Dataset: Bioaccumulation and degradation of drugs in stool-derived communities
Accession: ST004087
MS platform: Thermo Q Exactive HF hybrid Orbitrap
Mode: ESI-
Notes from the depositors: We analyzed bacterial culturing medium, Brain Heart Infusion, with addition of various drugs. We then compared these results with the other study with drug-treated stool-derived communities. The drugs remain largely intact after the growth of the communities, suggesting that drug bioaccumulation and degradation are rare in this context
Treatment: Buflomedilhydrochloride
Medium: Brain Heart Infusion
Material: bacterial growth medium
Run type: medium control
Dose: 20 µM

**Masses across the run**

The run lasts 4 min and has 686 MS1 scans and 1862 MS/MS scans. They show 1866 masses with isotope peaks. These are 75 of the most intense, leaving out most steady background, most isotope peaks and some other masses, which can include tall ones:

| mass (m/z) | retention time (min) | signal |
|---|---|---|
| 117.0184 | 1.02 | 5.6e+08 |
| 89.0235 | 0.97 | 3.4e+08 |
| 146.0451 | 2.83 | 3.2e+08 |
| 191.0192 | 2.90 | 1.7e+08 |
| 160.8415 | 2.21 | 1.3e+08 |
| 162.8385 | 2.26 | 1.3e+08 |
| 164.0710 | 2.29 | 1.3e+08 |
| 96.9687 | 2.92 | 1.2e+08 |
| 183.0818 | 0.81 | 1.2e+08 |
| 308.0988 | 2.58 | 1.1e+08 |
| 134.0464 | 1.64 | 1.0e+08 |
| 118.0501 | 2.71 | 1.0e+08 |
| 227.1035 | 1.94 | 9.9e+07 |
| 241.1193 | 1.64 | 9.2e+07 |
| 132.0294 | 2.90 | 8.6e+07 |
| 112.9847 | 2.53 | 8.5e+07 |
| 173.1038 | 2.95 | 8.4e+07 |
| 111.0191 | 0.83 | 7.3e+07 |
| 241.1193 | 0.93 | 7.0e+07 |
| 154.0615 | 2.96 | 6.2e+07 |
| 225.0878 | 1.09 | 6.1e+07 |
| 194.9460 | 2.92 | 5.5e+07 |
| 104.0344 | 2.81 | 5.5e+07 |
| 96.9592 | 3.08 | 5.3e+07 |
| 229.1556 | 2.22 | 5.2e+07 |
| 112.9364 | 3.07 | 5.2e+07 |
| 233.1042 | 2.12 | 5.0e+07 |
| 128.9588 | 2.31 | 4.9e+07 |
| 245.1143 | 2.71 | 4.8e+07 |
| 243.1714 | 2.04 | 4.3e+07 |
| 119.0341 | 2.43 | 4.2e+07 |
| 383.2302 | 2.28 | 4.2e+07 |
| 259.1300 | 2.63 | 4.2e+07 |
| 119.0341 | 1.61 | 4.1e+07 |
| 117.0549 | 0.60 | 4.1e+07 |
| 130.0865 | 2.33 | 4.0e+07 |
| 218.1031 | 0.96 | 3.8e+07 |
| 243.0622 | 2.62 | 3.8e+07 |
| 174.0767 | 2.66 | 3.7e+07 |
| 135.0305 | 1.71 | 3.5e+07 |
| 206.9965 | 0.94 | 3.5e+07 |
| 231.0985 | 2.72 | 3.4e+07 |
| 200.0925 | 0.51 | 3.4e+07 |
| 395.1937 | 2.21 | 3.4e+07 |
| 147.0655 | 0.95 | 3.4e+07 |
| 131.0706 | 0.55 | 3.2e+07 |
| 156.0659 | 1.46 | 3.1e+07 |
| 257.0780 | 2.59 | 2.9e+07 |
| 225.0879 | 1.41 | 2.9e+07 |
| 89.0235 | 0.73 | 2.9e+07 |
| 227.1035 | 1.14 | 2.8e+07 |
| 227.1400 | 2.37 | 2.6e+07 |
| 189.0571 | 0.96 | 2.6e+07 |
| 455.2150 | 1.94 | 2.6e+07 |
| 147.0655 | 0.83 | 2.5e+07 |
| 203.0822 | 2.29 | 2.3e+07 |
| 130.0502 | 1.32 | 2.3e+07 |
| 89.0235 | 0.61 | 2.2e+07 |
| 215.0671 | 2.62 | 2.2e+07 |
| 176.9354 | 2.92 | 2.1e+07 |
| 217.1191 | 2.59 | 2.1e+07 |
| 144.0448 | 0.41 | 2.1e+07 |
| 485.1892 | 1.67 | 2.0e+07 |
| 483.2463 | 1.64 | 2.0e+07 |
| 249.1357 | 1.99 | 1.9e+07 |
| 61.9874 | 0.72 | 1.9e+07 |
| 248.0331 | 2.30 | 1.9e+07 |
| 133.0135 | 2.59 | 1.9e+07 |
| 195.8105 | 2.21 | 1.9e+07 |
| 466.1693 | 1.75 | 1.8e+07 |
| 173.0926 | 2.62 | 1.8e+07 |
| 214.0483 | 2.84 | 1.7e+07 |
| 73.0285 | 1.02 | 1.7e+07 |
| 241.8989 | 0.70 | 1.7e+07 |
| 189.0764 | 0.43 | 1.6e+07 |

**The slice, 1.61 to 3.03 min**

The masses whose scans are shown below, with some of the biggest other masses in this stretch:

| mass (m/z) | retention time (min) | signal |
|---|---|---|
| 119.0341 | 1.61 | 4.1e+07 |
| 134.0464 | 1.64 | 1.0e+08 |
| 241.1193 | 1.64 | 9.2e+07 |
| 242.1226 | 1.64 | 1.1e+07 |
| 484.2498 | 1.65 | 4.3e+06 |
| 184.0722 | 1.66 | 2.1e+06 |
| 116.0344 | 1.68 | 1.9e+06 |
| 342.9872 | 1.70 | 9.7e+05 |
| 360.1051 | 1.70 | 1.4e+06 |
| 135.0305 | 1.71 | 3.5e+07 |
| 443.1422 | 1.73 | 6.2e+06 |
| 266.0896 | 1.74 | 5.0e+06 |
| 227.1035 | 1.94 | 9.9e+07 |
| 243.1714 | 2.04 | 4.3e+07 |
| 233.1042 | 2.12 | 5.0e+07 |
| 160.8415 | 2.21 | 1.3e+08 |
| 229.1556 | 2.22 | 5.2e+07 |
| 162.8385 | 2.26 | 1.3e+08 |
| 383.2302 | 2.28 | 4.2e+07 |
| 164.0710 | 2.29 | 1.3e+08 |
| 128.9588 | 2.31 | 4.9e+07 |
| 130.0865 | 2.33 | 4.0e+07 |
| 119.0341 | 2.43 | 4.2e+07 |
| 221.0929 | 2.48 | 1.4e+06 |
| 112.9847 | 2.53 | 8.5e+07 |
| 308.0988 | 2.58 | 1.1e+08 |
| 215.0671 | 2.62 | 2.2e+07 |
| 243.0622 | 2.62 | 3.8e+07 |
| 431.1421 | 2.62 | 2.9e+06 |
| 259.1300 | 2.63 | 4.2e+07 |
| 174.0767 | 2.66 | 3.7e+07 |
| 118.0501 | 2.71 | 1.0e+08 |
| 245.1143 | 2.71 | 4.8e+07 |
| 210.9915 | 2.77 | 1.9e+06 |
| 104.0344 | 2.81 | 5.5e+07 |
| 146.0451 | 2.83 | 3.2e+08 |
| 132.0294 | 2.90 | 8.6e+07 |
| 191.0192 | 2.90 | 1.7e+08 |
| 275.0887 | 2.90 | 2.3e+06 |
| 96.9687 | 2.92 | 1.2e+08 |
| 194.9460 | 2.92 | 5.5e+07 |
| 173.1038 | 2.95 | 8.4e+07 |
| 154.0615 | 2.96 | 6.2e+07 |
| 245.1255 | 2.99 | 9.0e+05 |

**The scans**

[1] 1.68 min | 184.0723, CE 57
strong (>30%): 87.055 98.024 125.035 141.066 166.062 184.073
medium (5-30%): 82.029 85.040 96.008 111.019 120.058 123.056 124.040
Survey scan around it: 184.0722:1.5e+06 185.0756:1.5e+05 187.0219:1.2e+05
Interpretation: Tentatively 2-(5-methyl-3,6-dioxopiperazin-2-yl)acetamide, CC1NC(=O)C(CC(N)=O)NC1=O or a related isomer (C7H11N3O3, [M-H]-). (p = 0.68).
Assigned peaks:
- m/z 82.029 C4H4NO- (C3H6N2O2 lost)
- m/z 85.040 C3H5N2O- (C4H5NO2 lost)
- m/z 87.055 C3H7N2O- (C4H3NO2 lost)
- m/z 96.008 C4H2NO2- (C3H8N2O lost)
- m/z 98.024 C4H4NO2- (C3H6N2O lost)
- m/z 111.019 C4H3N2O2- (C3H7NO lost)
- m/z 123.056 C6H7N2O- (CH3NO2 lost)
- m/z 124.040 C6H6NO2- (CH4N2O lost)
- m/z 125.035 C5H5N2O2- (C2H5NO lost)
- m/z 141.066 C6H9N2O2- (HNCO lost)
- m/z 166.062 C7H8N3O2- (H2O lost)
- m/z 184.073 precursor

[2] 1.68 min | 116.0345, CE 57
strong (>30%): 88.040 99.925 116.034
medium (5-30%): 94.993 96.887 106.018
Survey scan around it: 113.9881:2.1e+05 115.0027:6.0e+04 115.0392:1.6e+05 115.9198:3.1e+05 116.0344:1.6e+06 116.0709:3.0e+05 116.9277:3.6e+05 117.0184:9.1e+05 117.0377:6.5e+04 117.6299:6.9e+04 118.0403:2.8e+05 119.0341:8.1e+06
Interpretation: Composition C4H6NO3-; not identified further. A better scan would help confirm this.

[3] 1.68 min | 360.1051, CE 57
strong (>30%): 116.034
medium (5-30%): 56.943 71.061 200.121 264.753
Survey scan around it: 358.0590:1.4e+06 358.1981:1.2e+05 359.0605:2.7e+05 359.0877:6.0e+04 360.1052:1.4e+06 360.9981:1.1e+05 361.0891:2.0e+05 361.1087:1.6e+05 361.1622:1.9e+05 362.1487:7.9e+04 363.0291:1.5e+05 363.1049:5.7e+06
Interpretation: Unknown.

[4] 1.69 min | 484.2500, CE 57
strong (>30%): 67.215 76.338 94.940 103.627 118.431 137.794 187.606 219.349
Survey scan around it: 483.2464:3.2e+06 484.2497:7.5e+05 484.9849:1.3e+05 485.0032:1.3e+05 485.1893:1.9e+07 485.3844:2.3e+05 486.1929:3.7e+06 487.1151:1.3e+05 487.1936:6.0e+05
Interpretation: Best ion formula, uncertain: C22H35N4O8-. The selected precursor is its M+1 isotope peak.

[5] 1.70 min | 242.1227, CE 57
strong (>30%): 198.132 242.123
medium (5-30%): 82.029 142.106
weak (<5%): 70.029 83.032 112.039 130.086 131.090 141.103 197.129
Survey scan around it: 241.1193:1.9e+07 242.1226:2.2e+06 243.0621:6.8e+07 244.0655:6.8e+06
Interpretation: Composition C11H17N2O4-; not identified further. The selected precursor is its M+1 isotope peak.

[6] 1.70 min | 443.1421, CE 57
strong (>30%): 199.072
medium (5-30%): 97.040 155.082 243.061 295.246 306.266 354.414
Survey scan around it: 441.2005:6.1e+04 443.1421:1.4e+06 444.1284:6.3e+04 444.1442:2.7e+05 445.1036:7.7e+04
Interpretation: Candidate ion formulas, none certain: C17H23N4O10-, score 0.17.

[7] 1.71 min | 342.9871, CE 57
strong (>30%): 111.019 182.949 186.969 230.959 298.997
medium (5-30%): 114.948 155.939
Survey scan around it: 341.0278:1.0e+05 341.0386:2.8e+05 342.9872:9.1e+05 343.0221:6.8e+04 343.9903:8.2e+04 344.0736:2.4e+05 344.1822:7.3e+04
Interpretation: Likely inorganic or metal-containing ion. (p = 0.80)

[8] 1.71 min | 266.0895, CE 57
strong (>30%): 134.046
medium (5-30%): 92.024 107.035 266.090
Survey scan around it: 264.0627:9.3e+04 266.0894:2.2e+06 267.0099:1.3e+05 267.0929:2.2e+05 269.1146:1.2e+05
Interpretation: Likely Adenosine, Nc1ncnc2c1ncn2C1OC(CO)C(O)C1O (C10H13N5O4, [M-H]-). (p = 0.78).
Assigned peaks:
- m/z 92.024 C4H2N3- (C6H10N2O4 lost)
- m/z 134.046 C5H4N5- deprotonated adenine
- m/z 266.090 precursor
Ranked candidates for C10H13N5O4 [M-H]-:
- Adenosine, Nc1ncnc2c1ncn2C1OC(CO)C(O)C1O: 0.78
- not listed: 0.22

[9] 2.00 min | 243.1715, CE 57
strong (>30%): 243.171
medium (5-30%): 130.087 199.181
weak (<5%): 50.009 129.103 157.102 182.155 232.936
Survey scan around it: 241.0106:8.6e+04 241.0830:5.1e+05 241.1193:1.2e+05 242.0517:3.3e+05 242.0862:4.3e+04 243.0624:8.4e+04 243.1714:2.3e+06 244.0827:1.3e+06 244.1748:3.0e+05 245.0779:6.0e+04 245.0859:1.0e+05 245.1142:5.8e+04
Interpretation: Composition C12H23N2O3-; not identified further. (p = 1.00). Class: Carboxylic acids and derivatives.
Assigned peaks:
- m/z 129.103 C6H13N2O- (C6H10O2 lost)
- m/z 130.087 C6H12NO2- (C6H11NO lost)
- m/z 182.155 C11H20NO- (CH3NO2 lost)
- m/z 199.181 C11H23N2O- (CO2 lost)
- m/z 243.171 precursor

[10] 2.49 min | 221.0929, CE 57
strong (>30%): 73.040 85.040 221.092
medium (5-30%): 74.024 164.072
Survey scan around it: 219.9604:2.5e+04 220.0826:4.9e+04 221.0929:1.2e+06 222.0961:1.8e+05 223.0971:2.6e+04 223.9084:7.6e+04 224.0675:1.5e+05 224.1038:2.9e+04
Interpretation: [M-H]- of C11H14N2O3: Glycyl-phenylalanine, NCC(=O)NC(Cc1ccccc1)C(=O)O, or an isomer much like it. (p = 0.94).
Assigned peaks:
- m/z 73.040 C2H5N2O- (C9H8O2 lost)
- m/z 74.024 C2H4NO2- (C9H9NO lost)
- m/z 85.040 C3H5N2O- (C8H8O2 lost)
- m/z 221.092 precursor

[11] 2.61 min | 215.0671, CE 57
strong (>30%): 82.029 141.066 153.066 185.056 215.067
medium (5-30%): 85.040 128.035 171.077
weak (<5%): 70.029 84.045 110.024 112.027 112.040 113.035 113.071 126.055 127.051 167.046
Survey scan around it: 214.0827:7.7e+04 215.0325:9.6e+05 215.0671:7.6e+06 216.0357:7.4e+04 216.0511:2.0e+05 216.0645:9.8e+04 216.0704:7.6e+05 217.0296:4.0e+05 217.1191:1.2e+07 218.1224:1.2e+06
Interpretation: Composition C8H11N2O5-; not identified further. (p = 1.00). Class: Carboxylic acids and derivatives.
Assigned peaks:
- m/z 82.029 C4H4NO- (C4H7NO4 lost)
- m/z 85.040 C3H5N2O- (C5H6O4 lost)
- m/z 113.035 C4H5N2O2- (C4H6O3 lost)
- m/z 126.055 C6H8NO2- (C2H3NO3 lost)
- m/z 128.035 C5H6NO3- (C3H5NO2 lost)
- m/z 141.066 C6H9N2O2- (C2H2O3 lost)
- m/z 153.066 C7H9N2O2- (CH2O3 lost)
- m/z 171.077 C7H11N2O3- (CO2 lost)
- m/z 185.056 C7H9N2O4- (CH2O lost)
- m/z 215.067 precursor

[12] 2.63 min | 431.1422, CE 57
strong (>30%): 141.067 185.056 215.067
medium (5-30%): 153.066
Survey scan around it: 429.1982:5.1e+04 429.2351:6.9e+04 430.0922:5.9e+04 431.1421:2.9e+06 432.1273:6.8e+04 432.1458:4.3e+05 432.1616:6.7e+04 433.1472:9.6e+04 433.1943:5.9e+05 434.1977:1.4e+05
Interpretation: Composition C16H23N4O10-; not identified further. (p = 0.98). Class: Carboxylic acids and derivatives. Another ion of the same compound would help confirm this.
Assigned peaks:
- m/z 141.067 C6H9N2O2-
- m/z 153.066 C7H9N2O2-
- m/z 185.056 C7H9N2O4-
- m/z 215.067 C8H11N2O5-

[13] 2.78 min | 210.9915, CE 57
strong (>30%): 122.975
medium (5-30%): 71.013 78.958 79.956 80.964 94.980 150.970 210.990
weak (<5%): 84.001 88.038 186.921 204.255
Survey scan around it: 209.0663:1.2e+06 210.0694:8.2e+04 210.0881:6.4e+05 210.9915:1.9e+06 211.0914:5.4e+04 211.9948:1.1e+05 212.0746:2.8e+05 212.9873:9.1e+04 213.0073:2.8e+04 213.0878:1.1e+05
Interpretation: Composition C5H7O7S-; not identified further. (p = 1.00).
Assigned peaks:
- m/z 71.013 C3H3O2- (C2H4O5S lost)
- m/z 80.964 HO3S- (C5H6O4 lost)
- m/z 94.980 CH3O3S- (C4H4O4 lost)
- m/z 122.975 C2H3O4S- (C3H4O3 lost)
- m/z 150.970 C3H3O5S- (C2H4O2 lost)
- m/z 210.990 precursor

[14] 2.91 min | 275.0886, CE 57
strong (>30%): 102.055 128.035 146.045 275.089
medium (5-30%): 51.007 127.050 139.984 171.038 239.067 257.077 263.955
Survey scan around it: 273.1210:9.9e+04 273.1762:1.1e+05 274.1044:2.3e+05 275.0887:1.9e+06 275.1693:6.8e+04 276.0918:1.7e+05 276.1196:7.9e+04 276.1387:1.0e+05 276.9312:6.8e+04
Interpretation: Composition C10H15N2O7-; not identified further. (p = 1.00).
Assigned peaks:
- m/z 102.055 C4H8NO2- (C6H7NO5 lost)
- m/z 127.050 C5H7N2O2- (C5H8O5 lost)
- m/z 128.035 C5H6NO3- (C5H9NO4 lost)
- m/z 146.045 C5H8NO4- (C5H7NO3 lost)
- m/z 171.038 C6H7N2O4- (C4H8O3 lost)
- m/z 239.067 C10H11N2O5- (2 H2O lost)
- m/z 257.077 C10H13N2O6- (H2O lost)
- m/z 275.089 precursor

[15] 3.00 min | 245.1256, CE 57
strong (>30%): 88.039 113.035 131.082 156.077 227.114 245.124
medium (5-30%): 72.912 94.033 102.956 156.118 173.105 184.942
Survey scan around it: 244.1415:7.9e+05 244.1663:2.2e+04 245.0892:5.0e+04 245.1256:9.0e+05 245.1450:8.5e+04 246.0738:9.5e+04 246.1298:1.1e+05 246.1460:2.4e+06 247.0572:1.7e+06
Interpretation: Likely formula C9H18N4O4 ([M-H]-, ion C9H17N4O4-). (p = 0.98).
Assigned peaks:
- m/z 88.039 C3H6NO2- (C6H11N3O2 lost)
- m/z 113.035 C4H5N2O2- (C5H12N2O2 lost)
- m/z 131.082 C5H11N2O2- (C4H6N2O2 lost)
- m/z 156.077 C6H10N3O2- (C3H7NO2 lost)
- m/z 227.114 C9H15N4O3- (H2O lost)
- m/z 245.124 precursor
Ranked candidates for C9H18N4O4 [M-H]-:
- N-omega-carboxyethyl-arginine, CC(NC(N)=NCCCC(N)C(=O)O)C(=O)O: 0.11
- N=C(NCCCC(N)C(=O)O)NCCC(=O)O (in silico): 0.05
- CC(O)C(=O)NC(N)=NCCCC(N)C(=O)O (in silico): 0.04
- not listed: 0.80

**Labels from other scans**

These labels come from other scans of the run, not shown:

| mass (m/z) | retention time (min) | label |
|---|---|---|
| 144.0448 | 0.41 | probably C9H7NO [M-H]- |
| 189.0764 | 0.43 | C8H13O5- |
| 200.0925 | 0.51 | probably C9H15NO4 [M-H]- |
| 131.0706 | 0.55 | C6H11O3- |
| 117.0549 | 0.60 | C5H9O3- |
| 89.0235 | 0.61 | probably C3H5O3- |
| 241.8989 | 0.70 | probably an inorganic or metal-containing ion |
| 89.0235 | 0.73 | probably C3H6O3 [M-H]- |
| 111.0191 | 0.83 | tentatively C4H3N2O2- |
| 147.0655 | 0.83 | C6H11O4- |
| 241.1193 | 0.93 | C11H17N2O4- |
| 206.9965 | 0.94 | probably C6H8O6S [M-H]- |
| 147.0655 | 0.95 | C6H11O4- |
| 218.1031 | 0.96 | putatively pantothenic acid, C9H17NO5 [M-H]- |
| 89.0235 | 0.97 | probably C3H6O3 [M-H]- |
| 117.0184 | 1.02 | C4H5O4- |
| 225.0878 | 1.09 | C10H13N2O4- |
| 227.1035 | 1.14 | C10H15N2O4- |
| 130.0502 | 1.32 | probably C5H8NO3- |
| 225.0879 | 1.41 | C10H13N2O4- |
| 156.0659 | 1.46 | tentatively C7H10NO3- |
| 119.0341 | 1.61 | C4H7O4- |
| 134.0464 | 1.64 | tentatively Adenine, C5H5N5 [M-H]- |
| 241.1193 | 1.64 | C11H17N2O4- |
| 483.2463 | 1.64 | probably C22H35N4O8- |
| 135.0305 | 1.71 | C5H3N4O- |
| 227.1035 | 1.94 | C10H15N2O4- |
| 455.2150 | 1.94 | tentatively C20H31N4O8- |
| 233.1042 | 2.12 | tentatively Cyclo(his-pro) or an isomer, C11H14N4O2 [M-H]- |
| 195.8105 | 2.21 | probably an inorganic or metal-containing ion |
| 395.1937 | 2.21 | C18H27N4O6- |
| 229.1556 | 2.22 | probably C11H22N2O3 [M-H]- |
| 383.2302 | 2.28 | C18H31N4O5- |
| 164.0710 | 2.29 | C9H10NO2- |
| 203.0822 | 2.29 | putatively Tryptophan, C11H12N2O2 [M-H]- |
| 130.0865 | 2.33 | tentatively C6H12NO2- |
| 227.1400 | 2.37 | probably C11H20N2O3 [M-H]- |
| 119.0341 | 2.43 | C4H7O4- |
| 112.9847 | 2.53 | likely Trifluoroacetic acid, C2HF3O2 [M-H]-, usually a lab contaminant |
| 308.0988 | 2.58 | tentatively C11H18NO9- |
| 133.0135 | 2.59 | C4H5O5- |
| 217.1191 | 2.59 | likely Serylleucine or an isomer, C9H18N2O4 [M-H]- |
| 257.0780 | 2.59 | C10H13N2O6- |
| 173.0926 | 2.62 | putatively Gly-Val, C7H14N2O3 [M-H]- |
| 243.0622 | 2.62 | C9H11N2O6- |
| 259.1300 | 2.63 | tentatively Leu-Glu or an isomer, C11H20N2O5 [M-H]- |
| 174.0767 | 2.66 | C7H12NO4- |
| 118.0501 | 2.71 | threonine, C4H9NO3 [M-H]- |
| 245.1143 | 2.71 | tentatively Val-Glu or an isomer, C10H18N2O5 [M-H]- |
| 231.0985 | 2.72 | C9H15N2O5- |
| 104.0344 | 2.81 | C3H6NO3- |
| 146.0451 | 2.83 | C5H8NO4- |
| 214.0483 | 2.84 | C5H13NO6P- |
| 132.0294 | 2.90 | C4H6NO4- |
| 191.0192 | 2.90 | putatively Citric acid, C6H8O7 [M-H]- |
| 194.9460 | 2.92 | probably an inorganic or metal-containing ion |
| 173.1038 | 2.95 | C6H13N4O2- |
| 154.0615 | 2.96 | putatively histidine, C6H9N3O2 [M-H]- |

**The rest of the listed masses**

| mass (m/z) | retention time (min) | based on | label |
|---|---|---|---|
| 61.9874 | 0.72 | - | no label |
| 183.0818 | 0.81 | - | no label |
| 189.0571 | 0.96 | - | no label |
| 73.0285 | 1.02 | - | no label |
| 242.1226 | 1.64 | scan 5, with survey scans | probably an isotope peak of 241.1193 |
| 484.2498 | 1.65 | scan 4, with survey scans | probably an isotope peak of 483.2463 |
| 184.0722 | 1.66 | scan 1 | tentatively 2-(5-methyl-3,6-dioxopiperazin-2-yl)acetamide or an isomer, C7H11N3O3 [M-H]- |
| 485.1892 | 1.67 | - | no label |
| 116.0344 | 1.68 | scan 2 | probably C4H6NO3- |
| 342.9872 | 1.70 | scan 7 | probably an inorganic or metal-containing ion |
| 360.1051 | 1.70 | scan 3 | no label |
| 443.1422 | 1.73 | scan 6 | no label |
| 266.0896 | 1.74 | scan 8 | likely Adenosine, C10H13N5O4 [M-H]- |
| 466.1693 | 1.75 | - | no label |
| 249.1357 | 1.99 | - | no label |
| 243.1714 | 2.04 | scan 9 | C12H23N2O3- |
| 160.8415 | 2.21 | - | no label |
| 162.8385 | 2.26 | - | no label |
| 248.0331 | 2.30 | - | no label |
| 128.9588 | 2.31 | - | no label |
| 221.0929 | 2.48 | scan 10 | Glycyl-phenylalanine or an isomer, C11H14N2O3 [M-H]- |
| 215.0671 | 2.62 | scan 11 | C8H11N2O5- |
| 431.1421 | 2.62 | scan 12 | probably C16H23N4O10- |
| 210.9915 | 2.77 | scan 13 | C5H7O7S- |
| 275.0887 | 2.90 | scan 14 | C10H15N2O7- |
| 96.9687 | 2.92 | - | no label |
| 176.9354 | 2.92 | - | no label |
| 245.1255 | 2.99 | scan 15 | probably C9H18N4O4 [M-H]- |
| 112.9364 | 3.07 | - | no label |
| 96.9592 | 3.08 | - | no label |